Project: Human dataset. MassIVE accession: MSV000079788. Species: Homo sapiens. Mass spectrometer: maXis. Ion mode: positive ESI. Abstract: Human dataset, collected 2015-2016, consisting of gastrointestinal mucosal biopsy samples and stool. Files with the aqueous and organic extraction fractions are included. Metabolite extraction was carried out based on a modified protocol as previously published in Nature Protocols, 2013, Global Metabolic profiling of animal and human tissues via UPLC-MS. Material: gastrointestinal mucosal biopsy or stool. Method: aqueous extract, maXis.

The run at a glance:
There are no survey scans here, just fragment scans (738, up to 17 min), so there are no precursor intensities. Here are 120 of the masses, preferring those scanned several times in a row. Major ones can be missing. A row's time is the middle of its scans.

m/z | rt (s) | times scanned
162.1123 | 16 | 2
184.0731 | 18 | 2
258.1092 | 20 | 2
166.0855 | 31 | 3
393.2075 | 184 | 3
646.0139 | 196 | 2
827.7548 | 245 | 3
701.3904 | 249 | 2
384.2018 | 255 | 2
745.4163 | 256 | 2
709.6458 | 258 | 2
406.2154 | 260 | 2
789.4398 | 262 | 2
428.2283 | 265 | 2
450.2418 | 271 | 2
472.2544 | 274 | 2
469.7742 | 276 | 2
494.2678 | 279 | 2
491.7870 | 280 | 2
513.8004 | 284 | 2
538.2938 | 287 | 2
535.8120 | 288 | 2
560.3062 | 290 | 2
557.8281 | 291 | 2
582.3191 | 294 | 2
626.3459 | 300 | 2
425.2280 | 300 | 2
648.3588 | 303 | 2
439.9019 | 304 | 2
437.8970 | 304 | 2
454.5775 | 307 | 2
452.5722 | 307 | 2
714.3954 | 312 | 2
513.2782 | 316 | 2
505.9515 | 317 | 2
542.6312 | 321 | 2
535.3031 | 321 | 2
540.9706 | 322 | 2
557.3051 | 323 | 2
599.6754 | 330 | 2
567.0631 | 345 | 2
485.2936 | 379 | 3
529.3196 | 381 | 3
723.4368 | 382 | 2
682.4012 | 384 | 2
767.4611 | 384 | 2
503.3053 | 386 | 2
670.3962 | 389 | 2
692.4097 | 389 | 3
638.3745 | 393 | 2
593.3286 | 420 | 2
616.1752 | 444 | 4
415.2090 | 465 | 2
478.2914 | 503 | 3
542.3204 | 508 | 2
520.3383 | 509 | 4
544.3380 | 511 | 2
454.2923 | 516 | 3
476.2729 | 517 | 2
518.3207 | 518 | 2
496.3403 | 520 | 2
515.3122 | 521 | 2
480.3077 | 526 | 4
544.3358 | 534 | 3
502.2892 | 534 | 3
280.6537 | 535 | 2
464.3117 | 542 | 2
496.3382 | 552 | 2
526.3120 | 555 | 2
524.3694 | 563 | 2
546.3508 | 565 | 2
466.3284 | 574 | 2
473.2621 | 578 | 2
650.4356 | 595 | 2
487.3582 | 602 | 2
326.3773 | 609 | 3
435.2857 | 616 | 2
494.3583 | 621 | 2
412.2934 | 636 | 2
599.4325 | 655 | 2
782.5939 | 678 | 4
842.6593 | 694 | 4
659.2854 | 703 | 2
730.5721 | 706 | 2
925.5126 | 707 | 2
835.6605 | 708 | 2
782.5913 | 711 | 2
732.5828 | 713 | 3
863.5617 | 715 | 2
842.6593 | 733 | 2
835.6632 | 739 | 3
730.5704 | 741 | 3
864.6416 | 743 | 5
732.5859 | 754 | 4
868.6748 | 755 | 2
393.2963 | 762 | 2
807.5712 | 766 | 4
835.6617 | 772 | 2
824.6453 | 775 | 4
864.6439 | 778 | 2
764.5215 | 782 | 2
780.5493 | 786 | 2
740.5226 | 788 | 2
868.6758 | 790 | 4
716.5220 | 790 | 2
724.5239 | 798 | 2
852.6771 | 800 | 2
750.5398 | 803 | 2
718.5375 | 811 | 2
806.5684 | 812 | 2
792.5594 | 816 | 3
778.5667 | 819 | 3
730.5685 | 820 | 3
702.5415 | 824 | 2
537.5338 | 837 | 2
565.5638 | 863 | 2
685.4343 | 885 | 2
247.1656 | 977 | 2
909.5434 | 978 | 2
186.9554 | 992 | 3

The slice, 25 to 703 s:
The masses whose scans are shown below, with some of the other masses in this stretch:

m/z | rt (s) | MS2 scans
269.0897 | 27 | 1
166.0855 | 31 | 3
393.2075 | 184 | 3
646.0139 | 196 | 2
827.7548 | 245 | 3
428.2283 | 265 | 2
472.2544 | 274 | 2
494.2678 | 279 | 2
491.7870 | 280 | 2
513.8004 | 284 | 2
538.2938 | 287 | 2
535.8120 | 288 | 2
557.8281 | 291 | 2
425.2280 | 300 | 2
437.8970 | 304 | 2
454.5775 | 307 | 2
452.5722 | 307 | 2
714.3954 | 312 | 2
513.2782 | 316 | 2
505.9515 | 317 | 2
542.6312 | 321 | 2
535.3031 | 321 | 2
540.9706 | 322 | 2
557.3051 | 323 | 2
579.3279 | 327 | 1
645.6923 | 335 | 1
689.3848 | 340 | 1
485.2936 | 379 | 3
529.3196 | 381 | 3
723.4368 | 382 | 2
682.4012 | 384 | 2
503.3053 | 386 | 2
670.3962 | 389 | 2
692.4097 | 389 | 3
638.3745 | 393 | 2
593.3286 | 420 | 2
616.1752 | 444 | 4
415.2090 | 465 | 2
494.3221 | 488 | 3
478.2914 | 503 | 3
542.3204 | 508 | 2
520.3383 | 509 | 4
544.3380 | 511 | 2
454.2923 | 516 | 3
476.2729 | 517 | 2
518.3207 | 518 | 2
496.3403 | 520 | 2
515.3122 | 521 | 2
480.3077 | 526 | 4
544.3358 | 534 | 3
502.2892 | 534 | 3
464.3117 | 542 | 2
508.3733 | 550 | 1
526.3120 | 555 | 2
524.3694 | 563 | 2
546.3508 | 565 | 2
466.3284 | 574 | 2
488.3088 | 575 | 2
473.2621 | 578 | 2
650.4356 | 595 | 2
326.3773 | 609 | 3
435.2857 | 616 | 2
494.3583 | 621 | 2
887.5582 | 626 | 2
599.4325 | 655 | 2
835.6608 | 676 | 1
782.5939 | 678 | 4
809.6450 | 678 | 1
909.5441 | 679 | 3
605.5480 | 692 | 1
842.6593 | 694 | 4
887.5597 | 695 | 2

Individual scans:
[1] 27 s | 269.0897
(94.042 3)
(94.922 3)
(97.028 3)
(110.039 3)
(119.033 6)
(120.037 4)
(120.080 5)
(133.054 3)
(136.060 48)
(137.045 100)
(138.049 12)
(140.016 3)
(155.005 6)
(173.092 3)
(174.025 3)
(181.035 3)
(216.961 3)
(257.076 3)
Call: [M+H]+ of C10H12N4O5, probably Inosine, O=c1nc[nH]c2c1ncn2C1OC(CO)C(O)C1O.
Assigned peaks:
  119.033: C4H7O4+
  120.080: C8H10N+
  136.060: C4H10NO4+
  137.045: C5H5N4O+ (*n1cnc2c(=O)nc[nH]c21)
Candidates for C10H12N4O5 [M+H]+, with the chance of each:
  0.85 Inosine, O=c1nc[nH]c2c1ncn2C1OC(CO)C(O)C1O
  0.15 none of these

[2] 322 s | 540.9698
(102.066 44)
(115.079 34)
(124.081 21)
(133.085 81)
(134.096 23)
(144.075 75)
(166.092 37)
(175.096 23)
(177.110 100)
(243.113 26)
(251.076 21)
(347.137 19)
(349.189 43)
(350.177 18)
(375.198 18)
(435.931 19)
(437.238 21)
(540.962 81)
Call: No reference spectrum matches. No confident formula. By mass alone: 144.075 C5H10N3O2+, 134.096 C9H12N+.

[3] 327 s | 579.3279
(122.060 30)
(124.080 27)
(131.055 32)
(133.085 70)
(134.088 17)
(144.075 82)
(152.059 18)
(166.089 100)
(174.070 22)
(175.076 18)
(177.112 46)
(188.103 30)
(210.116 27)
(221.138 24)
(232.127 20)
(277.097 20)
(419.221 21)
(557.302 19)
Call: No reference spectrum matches. No confident formula. By mass alone: 144.075 C5H10N3O2+, 122.060 C7H8NO+.

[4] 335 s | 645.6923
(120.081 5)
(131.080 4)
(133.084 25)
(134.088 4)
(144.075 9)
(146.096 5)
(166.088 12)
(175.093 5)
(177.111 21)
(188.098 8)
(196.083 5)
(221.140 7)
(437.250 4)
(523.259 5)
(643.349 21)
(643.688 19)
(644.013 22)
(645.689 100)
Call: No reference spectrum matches. No confident formula. By mass alone: 144.075 C5H10N3O2+, 131.080 C5H11N2O2+, 120.081 C8H10N+.

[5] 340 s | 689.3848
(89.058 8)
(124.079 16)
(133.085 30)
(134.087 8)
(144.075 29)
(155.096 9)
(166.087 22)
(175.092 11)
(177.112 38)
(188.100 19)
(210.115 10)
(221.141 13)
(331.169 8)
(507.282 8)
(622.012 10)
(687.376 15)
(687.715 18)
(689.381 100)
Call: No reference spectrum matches. No confident formula. By mass alone: 144.075 C5H10N3O2+, 89.058 C4H9O2+.

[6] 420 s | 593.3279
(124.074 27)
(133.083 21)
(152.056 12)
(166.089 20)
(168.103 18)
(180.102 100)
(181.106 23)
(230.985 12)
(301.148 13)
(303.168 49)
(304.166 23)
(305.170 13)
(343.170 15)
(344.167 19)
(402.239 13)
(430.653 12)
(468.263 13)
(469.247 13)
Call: Best ion formula, uncertain: C33H45N4O6+.
Assigned peaks:
  124.074: C7H10NO+
  152.056: C4H10NO5+
  180.102: C10H14NO2+
  301.148: C12H21N4O5+
  303.168: C17H23N2O3+
  305.170: C13H25N2O6+
  343.170: C24H23O2+
  468.263: C30H34N3O2+
Candidates for C33H44N4O6 [M+H]+, with the chance of each:
  0.46 Urobilinogen, CCC1=C(C)C(Cc2[nH]c(Cc3[nH]c(CC4NC(=O)C(C)=C4CC)c(C)c3CCC(=O)O)c(CCC(=O)O)c2C)NC1=O
  0.54 none of these

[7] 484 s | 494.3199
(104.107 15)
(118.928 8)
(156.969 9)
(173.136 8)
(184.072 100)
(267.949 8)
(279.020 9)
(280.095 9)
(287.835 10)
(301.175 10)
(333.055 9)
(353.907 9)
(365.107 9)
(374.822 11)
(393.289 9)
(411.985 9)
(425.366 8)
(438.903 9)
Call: Tentatively the lipid LPC 16:1 (C24H48NO7P, [M+H]+).
Assigned peaks:
  104.107: C5H14NO+
  184.072: C5H15NO4P+
  280.095: C10H19NO6P+
  301.175: C12H30O6P+

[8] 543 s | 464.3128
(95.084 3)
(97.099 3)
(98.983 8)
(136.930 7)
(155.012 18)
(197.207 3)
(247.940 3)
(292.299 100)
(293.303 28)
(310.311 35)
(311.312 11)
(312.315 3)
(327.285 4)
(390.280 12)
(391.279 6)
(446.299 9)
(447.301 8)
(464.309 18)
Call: Tentatively the lipid LPE O-18:2 (C23H46NO6P, [M+H]+). This scan alone may not settle the call.
Assigned peaks:
  98.983: H4O4P+
  292.299: C20H38N+
  310.311: C20H40NO+
  446.299: C23H45NO5P+ (H2O lost)
  464.309: C23H47NO6P+ precursor

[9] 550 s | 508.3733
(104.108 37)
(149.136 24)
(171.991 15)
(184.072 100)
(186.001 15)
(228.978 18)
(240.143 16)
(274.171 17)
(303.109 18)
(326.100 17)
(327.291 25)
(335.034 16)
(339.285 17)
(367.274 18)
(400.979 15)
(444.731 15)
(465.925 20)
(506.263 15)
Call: Best ion formula, uncertain: C26H55NO6P+. Some main peaks are unassigned, so the spectrum may be mixed.

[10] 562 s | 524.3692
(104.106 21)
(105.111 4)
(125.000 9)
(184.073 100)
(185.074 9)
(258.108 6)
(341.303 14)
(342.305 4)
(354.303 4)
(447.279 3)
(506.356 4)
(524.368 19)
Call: Fragments are those of a lysophosphatidylcholine. Mass fits LPC 18:0, C26H54NO7P, as [M+H]+.
Assigned peaks:
  104.106: C5H14NO+
  125.000: C2H6O4P+
  184.073: C5H15NO4P+
  258.108: C8H21NO6P+
  341.303: C21H41O3+
  506.356: C26H53NO6P+ (H2O lost)
  524.368: C26H55NO7P+ precursor

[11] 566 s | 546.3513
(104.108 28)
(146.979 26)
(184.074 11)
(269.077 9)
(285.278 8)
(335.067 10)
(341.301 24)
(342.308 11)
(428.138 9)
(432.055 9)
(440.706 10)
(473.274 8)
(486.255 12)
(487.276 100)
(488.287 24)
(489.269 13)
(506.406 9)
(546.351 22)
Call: Appears at about the same time as scan 10, and the two masses fit one molecule, C26H54NO7P, as [M+H]+ there and [M+Na]+ here. Tentatively the lipid LPC 18:0 (C26H54NO7P, [M+Na]+).
Assigned peaks:
  104.108: C5H14NO+
  285.278: C18H37O2+
  341.301: C21H41O3+
  487.276: C23H45NaO7P+ (C3H9N lost)
  546.351: C26H54NNaO7P+ precursor

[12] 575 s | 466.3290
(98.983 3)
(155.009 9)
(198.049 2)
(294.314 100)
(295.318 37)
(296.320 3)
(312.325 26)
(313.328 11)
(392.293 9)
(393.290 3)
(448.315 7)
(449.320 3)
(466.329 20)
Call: C23H49NO6P+; most likely C23H48NO6P as [M+H]+. No structure assigned.
Assigned peaks:
  155.009: C3H8O5P+
  294.314: C20H40N+
  312.325: C20H42NO+
  392.293: C20H43NO4P+ (C3H6O2 lost)
  448.315: C23H47NO5P+ (H2O lost)
  466.329: C23H49NO6P+ precursor
Candidates for C23H48NO6P [M+H]+, with the chance of each:
  0.09 CCCCCCCCC=CCCCCCCCCNCCOP(=O)(O)OCC(O)CO (in silico)
  0.91 none of these

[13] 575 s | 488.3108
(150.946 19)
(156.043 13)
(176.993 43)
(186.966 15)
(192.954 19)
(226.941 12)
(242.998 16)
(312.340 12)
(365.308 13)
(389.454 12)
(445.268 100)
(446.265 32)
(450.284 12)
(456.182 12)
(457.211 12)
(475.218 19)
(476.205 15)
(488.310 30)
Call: Elutes with scan 12, and the two masses fit one molecule, C23H48NO6P, as [M+H]+ there and [M+Na]+ here. Tentatively the lipid LPE O-18:1 (C23H48NO6P, [M+Na]+).
Assigned peaks:
  445.268: C21H43NaO6P+ (C2H5N lost)
  446.265: C20H42NNaO6P+ (C3H6 lost)
  488.310: C23H48NNaO6P+ precursor

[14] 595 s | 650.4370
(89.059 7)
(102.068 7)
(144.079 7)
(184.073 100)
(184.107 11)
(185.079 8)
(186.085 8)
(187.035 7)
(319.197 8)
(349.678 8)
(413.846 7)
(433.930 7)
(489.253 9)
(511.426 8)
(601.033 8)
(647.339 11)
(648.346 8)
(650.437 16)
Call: Probably PC 25:1;O, C33H64NO9P, as [M+H]+.
Assigned peaks:
  144.079: C10H10N+
  184.073: C5H15NO4P+
  185.079: C9H13O4+
  187.035: C4H12O6P+
  511.426: C31H60O3P+
  650.437: C33H65NO9P+ precursor

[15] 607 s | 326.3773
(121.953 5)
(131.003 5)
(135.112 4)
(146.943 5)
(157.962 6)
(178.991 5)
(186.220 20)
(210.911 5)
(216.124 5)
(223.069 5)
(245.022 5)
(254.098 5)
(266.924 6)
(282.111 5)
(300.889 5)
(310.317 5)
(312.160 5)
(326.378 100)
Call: Best ion formula, uncertain: C22H48N+.

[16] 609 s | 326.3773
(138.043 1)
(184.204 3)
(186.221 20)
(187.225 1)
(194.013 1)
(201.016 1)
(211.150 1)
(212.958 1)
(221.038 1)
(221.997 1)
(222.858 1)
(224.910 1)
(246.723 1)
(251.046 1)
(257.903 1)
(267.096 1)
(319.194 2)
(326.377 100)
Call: Tentatively Didecyl-dimethylammonium, CCCCCCCCCC[N+](C)(C)CCCCCCCCCC or a related isomer (C22H48N, [M]+).
Assigned peaks:
  184.204: C12H26N+
  186.221: C12H28N+
  326.377: C22H48N+ precursor

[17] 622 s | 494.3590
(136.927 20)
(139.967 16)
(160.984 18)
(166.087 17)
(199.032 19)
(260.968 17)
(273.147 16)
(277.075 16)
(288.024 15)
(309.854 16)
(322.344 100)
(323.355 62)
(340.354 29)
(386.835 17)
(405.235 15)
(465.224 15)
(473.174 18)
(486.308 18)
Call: Best ion formula, uncertain: C25H53NO6P+. This scan alone may not settle the call. Some main peaks are unassigned, so the spectrum may be mixed.

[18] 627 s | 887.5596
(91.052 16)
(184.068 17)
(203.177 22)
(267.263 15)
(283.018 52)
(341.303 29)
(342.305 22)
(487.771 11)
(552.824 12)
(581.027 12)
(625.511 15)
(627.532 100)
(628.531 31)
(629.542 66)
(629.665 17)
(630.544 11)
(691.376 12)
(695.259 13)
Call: C47H84O13P+; most likely C47H83O13P as [M+H]+. No structure assigned.
Assigned peaks:
  283.018: C8H12O9P+
  341.303: C21H41O3+
  627.532: C41H71O4+
  691.376: C34H60O12P+

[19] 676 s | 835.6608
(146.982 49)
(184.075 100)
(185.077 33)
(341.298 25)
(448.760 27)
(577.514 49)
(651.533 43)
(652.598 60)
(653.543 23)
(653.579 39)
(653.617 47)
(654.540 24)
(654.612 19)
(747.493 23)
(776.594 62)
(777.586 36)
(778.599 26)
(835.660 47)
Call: Best ion formula, uncertain: C47H93N2NaO6P+. Another ion of the same compound would help confirm this.

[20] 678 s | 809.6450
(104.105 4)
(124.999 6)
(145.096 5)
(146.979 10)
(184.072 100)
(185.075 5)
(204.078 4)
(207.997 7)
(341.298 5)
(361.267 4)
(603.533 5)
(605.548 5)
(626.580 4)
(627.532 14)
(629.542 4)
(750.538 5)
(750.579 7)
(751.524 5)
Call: C47H90N2O6P+; most likely C47H89N2O6P as [M+H]+. No structure assigned.
Assigned peaks:
  145.096: C6H13N2O2+
  184.072: C5H15NO4P+
  750.579: C44H81NO6P+ (C3H9N lost)

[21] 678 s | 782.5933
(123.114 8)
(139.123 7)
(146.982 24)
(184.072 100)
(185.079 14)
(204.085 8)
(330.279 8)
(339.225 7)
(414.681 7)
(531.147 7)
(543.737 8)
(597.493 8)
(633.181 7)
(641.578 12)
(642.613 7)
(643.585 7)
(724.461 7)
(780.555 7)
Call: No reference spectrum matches. No confident formula. Mass differences fit C2H8NO4P to 641.578. By mass alone: 139.123 C8H15N2+.

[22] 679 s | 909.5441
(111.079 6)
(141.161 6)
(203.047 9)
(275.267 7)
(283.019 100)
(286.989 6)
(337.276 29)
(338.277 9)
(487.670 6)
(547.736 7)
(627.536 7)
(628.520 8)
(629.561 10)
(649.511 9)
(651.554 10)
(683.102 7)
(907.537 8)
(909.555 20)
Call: Probably PI 38:4, C47H83O13P, as [M+Na]+.

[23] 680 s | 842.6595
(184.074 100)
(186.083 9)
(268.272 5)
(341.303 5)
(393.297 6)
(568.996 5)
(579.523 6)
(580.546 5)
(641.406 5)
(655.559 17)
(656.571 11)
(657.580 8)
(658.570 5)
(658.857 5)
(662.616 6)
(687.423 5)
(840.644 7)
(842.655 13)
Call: [M+H]+ of PC 40:2, C48H92NO8P (rule-based lipid annotation). Sum composition; the individual chains are not resolved.
Assigned peaks:
  184.074: C5H15NO4P+
  341.303: C21H41O3+
  393.297: C24H41O4+
  656.571: C39H79NO4P+
  657.580: C43H77O4+
  658.570: C42H76NO4+
  842.655: C48H93NO8P+ precursor

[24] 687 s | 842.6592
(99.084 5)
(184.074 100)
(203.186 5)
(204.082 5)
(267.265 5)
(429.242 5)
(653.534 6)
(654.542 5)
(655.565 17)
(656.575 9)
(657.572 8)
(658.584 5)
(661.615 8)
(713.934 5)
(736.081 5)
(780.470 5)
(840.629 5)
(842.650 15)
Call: Fragments are those of a phosphatidylcholine. Mass fits PC 40:2, C48H92NO8P, as [M+H]+.
Assigned peaks:
  184.074: C5H15NO4P+
  654.542: C35H77NO7P+
  658.584: C39H81NO4P+
  661.615: C43H81O4+

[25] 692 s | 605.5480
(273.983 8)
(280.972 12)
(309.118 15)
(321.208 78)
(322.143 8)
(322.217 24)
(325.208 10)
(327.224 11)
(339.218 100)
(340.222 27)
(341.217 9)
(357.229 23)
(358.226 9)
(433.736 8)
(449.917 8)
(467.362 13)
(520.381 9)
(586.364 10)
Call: Best ion formula, uncertain: C39H73O4+. Some main peaks are unassigned, so the spectrum may be mixed.

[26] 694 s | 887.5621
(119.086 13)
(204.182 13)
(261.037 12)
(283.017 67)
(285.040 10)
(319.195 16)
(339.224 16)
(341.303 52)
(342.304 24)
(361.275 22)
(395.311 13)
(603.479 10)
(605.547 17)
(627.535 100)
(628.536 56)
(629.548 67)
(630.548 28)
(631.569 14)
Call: Probably PI 38:4, C47H83O13P, as [M+H]+.
Assigned peaks:
  119.086: C9H11+
  285.040: C15H9O6+
  341.303: C21H41O3+
  361.275: C23H37O3+
  603.479: C34H67O8+
  605.547: C39H73O4+
  627.535: C41H71O4+
  629.548: C41H73O4+
  631.569: C41H75O4+

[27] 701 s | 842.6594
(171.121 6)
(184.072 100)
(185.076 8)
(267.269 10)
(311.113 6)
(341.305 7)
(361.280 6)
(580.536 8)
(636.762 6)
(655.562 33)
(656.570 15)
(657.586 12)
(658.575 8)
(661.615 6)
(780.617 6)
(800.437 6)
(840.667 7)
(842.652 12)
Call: Probably PC 40:2, C48H92NO8P, as [M+H]+.
Assigned peaks:
  184.072: C5H15NO4P+
  267.269: C18H35O+
  341.305: C21H41O3+
  656.570: C39H79NO4P+
  658.575: C42H76NO4+
  661.615: C43H81O4+
  842.652: C48H93NO8P+ precursor

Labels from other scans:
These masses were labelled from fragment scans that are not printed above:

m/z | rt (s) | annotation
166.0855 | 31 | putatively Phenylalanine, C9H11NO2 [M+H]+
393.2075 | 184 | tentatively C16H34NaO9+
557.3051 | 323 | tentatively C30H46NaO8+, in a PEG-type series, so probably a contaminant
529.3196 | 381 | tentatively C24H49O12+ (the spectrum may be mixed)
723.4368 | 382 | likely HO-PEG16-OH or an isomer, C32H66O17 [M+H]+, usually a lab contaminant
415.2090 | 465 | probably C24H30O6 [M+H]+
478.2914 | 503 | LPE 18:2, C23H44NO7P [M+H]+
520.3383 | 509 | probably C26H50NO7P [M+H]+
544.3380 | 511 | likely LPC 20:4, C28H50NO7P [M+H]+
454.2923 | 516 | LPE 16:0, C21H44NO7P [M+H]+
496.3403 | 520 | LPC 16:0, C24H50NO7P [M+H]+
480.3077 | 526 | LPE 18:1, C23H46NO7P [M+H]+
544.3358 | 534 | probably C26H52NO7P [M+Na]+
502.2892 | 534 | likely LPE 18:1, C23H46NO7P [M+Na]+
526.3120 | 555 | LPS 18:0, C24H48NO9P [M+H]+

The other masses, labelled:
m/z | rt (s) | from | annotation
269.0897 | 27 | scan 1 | likely Inosine, C10H12N4O5 [M+H]+
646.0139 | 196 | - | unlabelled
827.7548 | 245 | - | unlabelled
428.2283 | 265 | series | probably a PEG-type polymer or detergent, in a series with steps of C2H4O
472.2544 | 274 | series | probably a PEG-type polymer or detergent, in a series with steps of C2H4O
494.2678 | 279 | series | probably a PEG-type polymer or detergent, in a series with steps of C2H4O
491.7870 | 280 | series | probably a PEG-type polymer or detergent, in a series with steps of C2H4O
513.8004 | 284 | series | probably a PEG-type polymer or detergent, in a series with steps of C2H4O
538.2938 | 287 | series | probably a PEG-type polymer or detergent, in a series with steps of C2H4O
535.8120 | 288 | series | probably a PEG-type polymer or detergent, in a series with steps of C2H4O
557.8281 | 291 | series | probably a PEG-type polymer or detergent, in a series with steps of C2H4O
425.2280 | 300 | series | probably a PEG-type polymer or detergent, in a series with steps of C2H4O
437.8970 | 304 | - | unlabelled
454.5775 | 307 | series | probably a PEG-type polymer or detergent, in a series with steps of C2H4O
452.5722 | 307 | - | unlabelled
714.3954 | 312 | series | probably a PEG-type polymer or detergent, in a series with steps of C2H4O
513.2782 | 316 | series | probably a PEG-type polymer or detergent, in a series with steps of C2H4O
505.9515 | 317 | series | probably a PEG-type polymer or detergent, in a series with steps of C2H4O
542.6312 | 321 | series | probably a PEG-type polymer or detergent, in a series with steps of C2H4O
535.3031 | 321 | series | probably a PEG-type polymer or detergent, in a series with steps of C2H4O
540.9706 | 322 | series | probably a PEG-type polymer or detergent, in a series with steps of C2H4O
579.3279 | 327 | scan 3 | unlabelled
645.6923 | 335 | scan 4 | unlabelled
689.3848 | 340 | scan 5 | unlabelled
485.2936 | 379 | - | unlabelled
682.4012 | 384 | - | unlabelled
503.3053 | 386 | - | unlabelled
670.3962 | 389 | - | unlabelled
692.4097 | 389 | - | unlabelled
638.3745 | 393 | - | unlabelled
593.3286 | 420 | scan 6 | tentatively C33H45N4O6+
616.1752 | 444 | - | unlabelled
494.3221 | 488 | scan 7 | tentatively LPC 16:1, C24H48NO7P [M+H]+
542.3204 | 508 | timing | probably [M+Na]+ of the molecule that gives 520.3383 (C26H50NO7P)
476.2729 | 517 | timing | probably [M+Na]+ of the molecule that gives 454.2923 (LPE 16:0)
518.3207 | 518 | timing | probably [M+Na]+ of the molecule that gives 496.3403 (LPC 16:0)
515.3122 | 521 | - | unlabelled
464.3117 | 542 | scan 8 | tentatively LPE O-18:2, C23H46NO6P [M+H]+
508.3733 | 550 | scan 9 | tentatively C26H55NO6P+ (the spectrum may be mixed)
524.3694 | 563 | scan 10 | LPC 18:0, C26H54NO7P [M+H]+
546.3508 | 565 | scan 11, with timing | probably [M+Na]+ of the molecule that gives 524.3694 (LPC 18:0)
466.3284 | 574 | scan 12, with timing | probably [M+H]+ of the molecule that gives 488.3088 (tentatively LPE O-18:1)
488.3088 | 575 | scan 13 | tentatively LPE O-18:1, C23H48NO6P [M+Na]+
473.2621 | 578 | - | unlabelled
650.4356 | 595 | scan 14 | likely PC 25:1;O, C33H64NO9P [M+H]+
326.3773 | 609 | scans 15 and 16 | tentatively Didecyl-dimethylammonium or an isomer, C22H48N [M]+, usually a lab contaminant
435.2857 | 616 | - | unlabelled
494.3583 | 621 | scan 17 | tentatively C25H53NO6P+ (the spectrum may be mixed)
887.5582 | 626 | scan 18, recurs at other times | probably C47H83O13P [M+H]+ (perhaps background, or a peak's tail)
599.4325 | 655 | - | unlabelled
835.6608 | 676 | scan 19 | tentatively C47H93N2NaO6P+
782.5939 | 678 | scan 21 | unlabelled
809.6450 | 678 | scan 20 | probably C47H89N2O6P [M+H]+
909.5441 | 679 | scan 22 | likely PI 38:4, C47H83O13P [M+Na]+
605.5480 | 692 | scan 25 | tentatively C39H73O4+ (the spectrum may be mixed)
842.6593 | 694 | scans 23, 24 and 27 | PC 40:2, C48H92NO8P [M+H]+
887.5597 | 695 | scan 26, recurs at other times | likely PI 38:4, C47H83O13P [M+H]+ (perhaps background, or a peak's tail)

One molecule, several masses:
- At 509 s, 2 masses probably come from one molecule, C26H50NO7P: 520.3383 [M+H]+ and 542.3204 [M+Na]+.
- At 516 s, 2 masses probably come from one molecule, LPE 16:0 (C21H44NO7P): 454.2923 [M+H]+ and 476.2729 [M+Na]+.
- At 520 s, 2 masses probably come from one molecule, LPC 16:0 (C24H50NO7P): 496.3403 [M+H]+ and 518.3207 [M+Na]+.
- At 563 s, 2 masses probably come from one molecule, LPC 18:0 (C26H54NO7P): 524.3694 [M+H]+ and 546.3508 [M+Na]+.
- At 575 s, 2 masses probably come from one molecule, tentatively LPE O-18:1 (C23H48NO6P): 488.3088 [M+Na]+ and 466.3284 [M+H]+.